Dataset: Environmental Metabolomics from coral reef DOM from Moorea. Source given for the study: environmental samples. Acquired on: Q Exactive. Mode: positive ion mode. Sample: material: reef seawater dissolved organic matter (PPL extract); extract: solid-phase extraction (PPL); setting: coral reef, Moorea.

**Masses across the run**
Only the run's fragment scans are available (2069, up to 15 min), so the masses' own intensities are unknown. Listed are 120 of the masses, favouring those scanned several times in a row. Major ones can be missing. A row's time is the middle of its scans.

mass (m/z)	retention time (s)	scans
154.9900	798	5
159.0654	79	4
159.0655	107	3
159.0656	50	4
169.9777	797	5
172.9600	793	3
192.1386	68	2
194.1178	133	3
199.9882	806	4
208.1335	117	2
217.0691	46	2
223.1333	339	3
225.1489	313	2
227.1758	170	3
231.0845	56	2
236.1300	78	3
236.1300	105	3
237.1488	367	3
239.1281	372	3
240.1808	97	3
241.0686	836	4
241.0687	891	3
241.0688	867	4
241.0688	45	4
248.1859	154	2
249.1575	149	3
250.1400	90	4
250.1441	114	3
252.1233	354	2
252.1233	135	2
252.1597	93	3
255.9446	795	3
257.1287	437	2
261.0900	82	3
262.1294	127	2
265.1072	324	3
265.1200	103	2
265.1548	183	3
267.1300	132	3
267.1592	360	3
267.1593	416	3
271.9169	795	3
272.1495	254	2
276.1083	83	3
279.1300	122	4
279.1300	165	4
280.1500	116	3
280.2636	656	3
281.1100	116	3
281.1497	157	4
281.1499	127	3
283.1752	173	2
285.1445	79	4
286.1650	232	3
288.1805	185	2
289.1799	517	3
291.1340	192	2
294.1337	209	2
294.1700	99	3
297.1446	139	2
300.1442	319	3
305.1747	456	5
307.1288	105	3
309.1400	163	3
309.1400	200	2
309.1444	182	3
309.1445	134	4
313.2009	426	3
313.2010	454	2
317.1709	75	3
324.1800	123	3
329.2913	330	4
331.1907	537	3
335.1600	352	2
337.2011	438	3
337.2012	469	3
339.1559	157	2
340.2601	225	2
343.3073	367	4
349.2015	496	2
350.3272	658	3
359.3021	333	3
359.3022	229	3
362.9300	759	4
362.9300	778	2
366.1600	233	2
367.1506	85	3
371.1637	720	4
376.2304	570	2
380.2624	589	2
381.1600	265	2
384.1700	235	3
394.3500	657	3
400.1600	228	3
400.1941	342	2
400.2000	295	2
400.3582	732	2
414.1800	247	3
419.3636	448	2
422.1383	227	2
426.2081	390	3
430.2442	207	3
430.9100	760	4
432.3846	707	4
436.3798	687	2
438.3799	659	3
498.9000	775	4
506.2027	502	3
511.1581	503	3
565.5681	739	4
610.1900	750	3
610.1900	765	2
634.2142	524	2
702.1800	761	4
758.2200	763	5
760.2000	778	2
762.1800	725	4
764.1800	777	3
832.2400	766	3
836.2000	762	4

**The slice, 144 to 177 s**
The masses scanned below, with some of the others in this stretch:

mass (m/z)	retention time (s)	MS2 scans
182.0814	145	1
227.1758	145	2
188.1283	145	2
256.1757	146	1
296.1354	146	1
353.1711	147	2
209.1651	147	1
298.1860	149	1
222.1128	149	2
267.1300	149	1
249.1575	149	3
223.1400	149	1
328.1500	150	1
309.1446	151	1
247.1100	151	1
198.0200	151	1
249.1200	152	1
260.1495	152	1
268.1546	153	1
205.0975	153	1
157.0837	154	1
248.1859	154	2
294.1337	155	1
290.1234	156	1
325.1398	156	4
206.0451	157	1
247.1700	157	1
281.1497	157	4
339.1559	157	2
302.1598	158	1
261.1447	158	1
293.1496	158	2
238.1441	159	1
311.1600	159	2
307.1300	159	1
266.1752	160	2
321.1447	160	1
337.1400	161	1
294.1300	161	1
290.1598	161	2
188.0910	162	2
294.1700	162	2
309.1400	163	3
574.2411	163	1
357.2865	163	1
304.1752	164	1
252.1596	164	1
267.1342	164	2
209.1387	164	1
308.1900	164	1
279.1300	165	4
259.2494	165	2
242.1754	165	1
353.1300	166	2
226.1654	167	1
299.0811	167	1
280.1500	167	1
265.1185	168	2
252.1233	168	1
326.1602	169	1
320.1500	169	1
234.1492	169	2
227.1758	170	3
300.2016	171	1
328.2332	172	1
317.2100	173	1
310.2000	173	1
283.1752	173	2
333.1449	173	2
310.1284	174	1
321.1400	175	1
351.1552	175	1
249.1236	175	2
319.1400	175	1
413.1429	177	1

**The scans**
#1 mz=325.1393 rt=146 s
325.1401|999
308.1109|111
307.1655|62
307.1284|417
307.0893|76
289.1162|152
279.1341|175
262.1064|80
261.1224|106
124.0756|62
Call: Composition C15H21N2O6+; not identified further.

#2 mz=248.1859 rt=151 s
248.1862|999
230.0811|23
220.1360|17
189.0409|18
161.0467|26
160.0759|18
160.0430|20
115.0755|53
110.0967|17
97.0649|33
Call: Ion formula probably C12H26NO4+.

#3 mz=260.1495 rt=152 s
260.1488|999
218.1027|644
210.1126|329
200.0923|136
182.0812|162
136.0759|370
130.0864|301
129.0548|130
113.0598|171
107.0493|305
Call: C12H22NO5+; most likely C12H21NO5 as [M+H]+. No structure assigned.
Ranked candidates for C12H21NO5 [M+H]+:
- 29% Celgosivir, CCCC(=O)OC1CN2CCC(O)C2C(O)C1O
- 3% C=CCOC(=O)CCNC(=O)C(O)C(C)(C)CO (in silico)
- 68% not listed

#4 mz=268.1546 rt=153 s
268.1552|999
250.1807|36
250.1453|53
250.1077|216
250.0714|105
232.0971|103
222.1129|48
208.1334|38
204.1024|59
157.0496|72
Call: Losses from the precursor: C2H6O to 222.1129, C2H4O2 to 208.1334. Composition C14H22NO4+; not identified further.

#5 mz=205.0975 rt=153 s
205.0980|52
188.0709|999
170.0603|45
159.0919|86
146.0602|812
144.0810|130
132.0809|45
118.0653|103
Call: Neutral formula C11H12N2O2 ([M+H]+); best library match Tryptophan, SMILES C(c1c[nH]c2ccccc12)C(N)C(=O)O. Alternative with the same formula: O=C(O)CNCc1c[nH]c2ccccc12. Class: Organoheterocyclic compounds > Indoles and derivatives.

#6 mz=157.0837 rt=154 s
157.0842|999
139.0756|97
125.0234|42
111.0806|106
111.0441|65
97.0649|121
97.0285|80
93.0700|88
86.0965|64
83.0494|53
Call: Fragments with one fitting formula: 111.0441 C6H7O2+, 97.0285 C5H5O2+, 83.0494 C5H7O+. Formula: undetermined. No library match.

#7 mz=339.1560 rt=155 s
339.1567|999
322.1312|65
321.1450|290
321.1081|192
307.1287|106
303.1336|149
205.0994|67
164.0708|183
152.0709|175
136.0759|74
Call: Composition C16H23N2O6+; not identified further.

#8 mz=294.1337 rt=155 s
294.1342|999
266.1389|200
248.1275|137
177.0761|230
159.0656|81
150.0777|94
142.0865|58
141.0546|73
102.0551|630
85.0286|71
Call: Composition C15H20NO5+; not identified further.

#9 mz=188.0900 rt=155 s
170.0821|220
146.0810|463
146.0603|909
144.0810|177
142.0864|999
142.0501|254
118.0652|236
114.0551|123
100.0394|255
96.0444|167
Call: C8H14NO4+; most likely C8H13NO4 as [M+H]+. No structure assigned.

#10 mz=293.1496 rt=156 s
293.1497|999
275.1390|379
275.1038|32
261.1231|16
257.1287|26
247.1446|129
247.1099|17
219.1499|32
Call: Composition C15H21N2O4+; not identified further. Possibly formed in the source.

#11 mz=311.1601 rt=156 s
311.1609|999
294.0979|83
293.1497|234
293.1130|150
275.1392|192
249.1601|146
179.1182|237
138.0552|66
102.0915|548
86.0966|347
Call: Composition C15H23N2O5+; not identified further. Another ion of the same compound would help confirm this.

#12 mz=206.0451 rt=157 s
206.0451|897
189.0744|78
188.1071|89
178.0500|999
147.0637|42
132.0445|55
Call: Losses from the precursor: CO to 178.0500. [M+H]+ of C10H7NO4; best candidate, uncertain: xanthurenic acid, O=C(O)c1cc(O)c2cccc(O)c2n1. Likely class: Quinolines and derivatives.
Ranked candidates for C10H7NO4 [M+H]+:
- 57% xanthurenic acid, O=C(O)c1cc(O)c2cccc(O)c2n1
- 5% 6-hydroxykynurenic acid, O=C(O)c1cc(=O)c2cc(O)ccc2[nH]1
- 38% not listed

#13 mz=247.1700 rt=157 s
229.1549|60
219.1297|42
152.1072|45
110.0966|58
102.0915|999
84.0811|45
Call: Fragments with one fitting formula: 110.0966 C7H12N+. Formula: undetermined. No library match.

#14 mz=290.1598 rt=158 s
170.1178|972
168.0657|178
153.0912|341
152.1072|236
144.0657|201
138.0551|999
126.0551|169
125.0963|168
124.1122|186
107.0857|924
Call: C13H24NO6+; most likely C13H23NO6 as [M+H]+. No structure assigned. A better scan would help confirm this.

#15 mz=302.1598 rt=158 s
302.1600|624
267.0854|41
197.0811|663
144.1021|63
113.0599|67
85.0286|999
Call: acylcarnitine; CAR 7:2;O2; C14H23NO6; [M+H]+. Only the carbons, unsaturation and extra oxygens of the chain are known.

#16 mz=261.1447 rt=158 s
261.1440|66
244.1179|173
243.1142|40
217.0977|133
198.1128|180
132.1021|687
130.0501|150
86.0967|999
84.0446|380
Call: gamma-Glutamylleucine, C11H20N2O5, [M+H]+, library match (level 2). SMILES C(=O)(O)C(N)CCC(O)=NC(CC(C)C)C(=O)O Isomers are not excluded. Class: Organic acids and derivatives / Carboxylic acids and derivatives.

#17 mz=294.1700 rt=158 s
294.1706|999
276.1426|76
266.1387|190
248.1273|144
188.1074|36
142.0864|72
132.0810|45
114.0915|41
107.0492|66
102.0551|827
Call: Composition C16H24NO4+; not identified further.

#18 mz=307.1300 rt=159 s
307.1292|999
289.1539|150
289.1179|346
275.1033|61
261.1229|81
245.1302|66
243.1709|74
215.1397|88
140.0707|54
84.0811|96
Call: Composition C15H19N2O5+; not identified further. Possibly formed in the source.

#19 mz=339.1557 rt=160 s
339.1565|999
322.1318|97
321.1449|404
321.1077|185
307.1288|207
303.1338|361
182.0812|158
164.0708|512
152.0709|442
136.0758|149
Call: Composition C16H23N2O6+; not identified further.

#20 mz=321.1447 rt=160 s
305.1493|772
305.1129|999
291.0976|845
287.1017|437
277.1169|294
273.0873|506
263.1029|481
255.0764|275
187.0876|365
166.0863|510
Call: Ion formula probably C16H21N2O5+. A better scan would help confirm this.

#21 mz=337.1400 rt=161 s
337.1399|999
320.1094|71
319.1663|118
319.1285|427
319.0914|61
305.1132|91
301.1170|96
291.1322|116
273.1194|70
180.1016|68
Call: Losses from the precursor: H2O to 319.1285, CH4O to 305.1132. Ion formula probably C16H21N2O6+.

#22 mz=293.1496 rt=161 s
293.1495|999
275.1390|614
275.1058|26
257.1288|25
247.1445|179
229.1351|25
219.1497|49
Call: Composition C15H21N2O4+; not identified further. Possibly formed in the source.

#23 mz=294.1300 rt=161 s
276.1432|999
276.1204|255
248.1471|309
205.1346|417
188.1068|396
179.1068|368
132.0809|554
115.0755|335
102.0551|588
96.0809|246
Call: Losses from the precursor: H2O to 276.1204. Fragments with one fitting formula: 132.0809 C9H10N+, 115.0755 C6H11O2+, 102.0551 C4H8NO2+, 96.0809 C6H10N+. Formula: undetermined. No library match.

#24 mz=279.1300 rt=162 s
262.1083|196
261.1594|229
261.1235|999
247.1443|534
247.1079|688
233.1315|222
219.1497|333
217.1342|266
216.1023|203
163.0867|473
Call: Formula: undetermined. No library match.

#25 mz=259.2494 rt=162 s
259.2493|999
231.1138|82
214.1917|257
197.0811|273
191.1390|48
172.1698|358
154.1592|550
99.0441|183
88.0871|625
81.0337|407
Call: Losses from the precursor: C2H7N to 214.1917. Fragments with one fitting formula: 172.1698 C10H22NO+, 154.1592 C10H20N+, 88.0871 C3H10N3+. Ranked ion formulas (unconfirmed): C13H31N4O+, score 0.14. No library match.

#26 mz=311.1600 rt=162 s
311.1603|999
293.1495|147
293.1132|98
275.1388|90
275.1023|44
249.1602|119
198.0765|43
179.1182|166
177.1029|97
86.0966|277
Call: Ion formula probably C15H23N2O5+.

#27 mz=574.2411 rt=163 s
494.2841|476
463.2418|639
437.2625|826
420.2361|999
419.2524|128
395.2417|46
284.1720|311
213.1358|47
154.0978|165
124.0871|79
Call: Losses from the precursor: SO3 to 494.2841. Ion formula probably C21H36N9O8S+.

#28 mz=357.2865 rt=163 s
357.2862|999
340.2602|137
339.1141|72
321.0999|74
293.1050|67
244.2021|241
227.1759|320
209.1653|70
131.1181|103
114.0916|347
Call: C18H37N4O3+; most likely C18H36N4O3 as [M+H]+. No structure assigned.
Ranked candidates for C18H36N4O3 [M+H]+:
- 15% NCCCCCC(=O)NCCCCCC(=O)NCCCCCC(N)=O (in silico)
- 85% not listed

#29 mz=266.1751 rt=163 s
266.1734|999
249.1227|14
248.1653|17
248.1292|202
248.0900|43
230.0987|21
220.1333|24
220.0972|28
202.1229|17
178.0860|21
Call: Losses from the precursor: C2H6O to 220.1333. Formula: undetermined. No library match.

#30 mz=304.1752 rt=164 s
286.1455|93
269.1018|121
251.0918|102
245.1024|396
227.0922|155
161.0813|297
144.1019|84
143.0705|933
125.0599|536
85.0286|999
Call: CAR 7:1;O2, C14H25NO6, [M+H]+; acylcarnitine by its class-specific fragments.

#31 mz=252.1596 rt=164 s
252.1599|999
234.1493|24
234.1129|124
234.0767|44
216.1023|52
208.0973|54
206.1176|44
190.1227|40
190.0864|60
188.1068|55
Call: Losses from the precursor: H2O to 234.1493, C2H6O to 206.1176. Ion formula probably C14H22NO3+.

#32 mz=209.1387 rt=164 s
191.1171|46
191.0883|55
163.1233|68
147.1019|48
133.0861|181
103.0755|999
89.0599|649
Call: C9H21O5+; most likely C9H20O5 as [M+H]+. No structure assigned.
Ranked candidates for C9H20O5 [M+H]+:
- 44% COCCOCCOCCOCCO
- 56% not listed

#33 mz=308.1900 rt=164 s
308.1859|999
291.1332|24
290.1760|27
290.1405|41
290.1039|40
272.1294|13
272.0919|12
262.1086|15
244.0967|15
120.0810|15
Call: Fragments with one fitting formula: 120.0810 C8H10N+. Formula: undetermined. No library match.

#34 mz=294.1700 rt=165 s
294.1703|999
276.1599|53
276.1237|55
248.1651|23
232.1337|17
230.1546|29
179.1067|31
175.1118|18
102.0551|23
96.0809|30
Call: Losses from the precursor: H2O to 276.1599, CH2O2 to 248.1651, CH2O2 + H2O to 230.1546. Composition C16H24NO4+; not identified further.

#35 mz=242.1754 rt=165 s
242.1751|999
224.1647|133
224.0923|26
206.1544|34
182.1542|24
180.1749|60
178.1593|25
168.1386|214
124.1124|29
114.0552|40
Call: C13H24NO3+; most likely C13H23NO3 as [M+H]+. No structure assigned.

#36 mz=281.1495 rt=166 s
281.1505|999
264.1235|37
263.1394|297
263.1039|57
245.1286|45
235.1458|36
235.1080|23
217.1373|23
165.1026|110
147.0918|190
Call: Composition C14H21N2O4+; not identified further.

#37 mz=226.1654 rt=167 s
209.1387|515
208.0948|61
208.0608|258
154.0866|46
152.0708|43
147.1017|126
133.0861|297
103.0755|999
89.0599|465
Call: Comes out with scan 32, and the two masses fit one molecule, C9H20O5, as [M+H]+ there and [M+NH4]+ here. Losses from the precursor: NH3 to 209.1387. Likely COCCOCCOCCOCCO (C9H20O5, [M+NH4]+). Likely class: Organooxygen compounds.
Ranked candidates for C9H20O5 [M+NH4]+:
- 70% COCCOCCOCCOCCO
- 30% not listed

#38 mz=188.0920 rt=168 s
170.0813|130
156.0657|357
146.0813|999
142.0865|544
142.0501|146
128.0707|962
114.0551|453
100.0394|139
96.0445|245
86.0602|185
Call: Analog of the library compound (CC(=O)OCC(NC(C)C(=O)O)C(=O)O); mass difference -31.9898, -O2. (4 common, 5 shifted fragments) Formula C8H13NO4, [M+H]+. Treat the relationship as a lead only.

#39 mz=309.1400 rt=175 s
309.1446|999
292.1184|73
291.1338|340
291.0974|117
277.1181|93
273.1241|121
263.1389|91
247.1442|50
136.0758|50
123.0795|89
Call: Reads as metal adduct ion.

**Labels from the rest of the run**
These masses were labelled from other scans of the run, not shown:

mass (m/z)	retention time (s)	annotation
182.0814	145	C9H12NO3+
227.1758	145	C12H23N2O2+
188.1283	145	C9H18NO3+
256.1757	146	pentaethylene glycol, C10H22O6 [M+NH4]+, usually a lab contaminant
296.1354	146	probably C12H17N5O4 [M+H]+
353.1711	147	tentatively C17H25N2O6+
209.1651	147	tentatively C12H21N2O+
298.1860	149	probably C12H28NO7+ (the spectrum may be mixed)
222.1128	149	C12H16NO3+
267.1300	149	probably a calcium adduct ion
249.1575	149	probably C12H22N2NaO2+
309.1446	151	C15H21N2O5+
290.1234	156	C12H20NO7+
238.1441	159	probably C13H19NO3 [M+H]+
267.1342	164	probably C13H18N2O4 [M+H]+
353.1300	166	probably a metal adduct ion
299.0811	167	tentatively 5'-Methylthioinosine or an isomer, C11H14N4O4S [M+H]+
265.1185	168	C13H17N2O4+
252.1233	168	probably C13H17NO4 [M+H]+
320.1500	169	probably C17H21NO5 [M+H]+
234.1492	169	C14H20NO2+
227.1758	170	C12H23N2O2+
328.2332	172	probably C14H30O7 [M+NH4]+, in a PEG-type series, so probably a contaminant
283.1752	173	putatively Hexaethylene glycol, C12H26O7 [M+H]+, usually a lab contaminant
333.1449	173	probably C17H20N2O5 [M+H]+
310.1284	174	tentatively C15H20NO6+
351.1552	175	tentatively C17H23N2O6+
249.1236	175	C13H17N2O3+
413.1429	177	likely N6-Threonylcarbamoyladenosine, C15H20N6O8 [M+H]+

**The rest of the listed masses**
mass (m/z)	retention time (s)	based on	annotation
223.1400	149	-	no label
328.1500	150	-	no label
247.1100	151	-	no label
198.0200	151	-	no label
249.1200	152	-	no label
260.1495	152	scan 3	probably C12H21NO5 [M+H]+
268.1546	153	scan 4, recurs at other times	probably C14H22NO4+ (perhaps background, or a peak's tail)
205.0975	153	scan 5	putatively Tryptophan or an isomer, C11H12N2O2 [M+H]+
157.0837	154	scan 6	no label
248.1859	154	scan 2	tentatively C12H26NO4+
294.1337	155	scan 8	C15H20NO5+
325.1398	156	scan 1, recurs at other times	C15H21N2O6+ (perhaps background, or a peak's tail)
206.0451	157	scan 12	tentatively xanthurenic acid, C10H7NO4 [M+H]+
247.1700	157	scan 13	no label
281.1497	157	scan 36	C14H21N2O4+
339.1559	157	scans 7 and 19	C16H23N2O6+
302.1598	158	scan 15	CAR 7:2;O2, C14H23NO6 [M+H]+
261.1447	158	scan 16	putatively gamma-Glutamylleucine or an isomer, C11H20N2O5 [M+H]+
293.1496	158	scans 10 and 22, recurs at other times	C15H21N2O4+ (perhaps background, or a peak's tail)
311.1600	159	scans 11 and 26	probably C15H23N2O5+
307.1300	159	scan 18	C15H19N2O5+
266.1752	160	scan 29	no label
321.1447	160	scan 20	tentatively C16H21N2O5+
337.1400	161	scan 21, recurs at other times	tentatively C16H21N2O6+ (perhaps background, or a peak's tail)
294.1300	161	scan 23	no label
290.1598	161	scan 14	probably C13H23NO6 [M+H]+
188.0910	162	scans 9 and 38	probably C8H13NO4 [M+H]+
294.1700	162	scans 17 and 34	C16H24NO4+
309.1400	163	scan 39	probably a metal adduct ion
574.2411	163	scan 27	tentatively C21H36N9O8S+
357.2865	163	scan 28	probably C18H36N4O3 [M+H]+
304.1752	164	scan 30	CAR 7:1;O2, C14H25NO6 [M+H]+
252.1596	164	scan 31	tentatively C14H22NO3+
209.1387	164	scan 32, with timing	probably [M+H]+ of the molecule that gives 226.1654 (likely COCCOCCOCCOCCO), usually a lab contaminant
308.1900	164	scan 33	no label
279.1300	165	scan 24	no label
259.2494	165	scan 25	no label
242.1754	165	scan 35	probably C13H23NO3 [M+H]+
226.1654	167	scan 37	likely COCCOCCOCCOCCO, C9H20O5 [M+NH4]+, usually a lab contaminant
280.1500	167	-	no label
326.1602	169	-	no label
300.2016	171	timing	probably [M+NH4]+ of the molecule that gives 283.1752 (putatively Hexaethylene glycol), usually a lab contaminant
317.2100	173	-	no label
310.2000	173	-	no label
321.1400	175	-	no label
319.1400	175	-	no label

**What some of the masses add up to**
- At 167 s, 2 masses probably come from one molecule, likely COCCOCCOCCOCCO (C9H20O5), usually a lab contaminant: 226.1654 [M+NH4]+ and 209.1387 [M+H]+.
- At 173 s, 2 masses probably come from one molecule, putatively Hexaethylene glycol (C12H26O7), usually a lab contaminant: 283.1752 [M+H]+ and 300.2016 [M+NH4]+.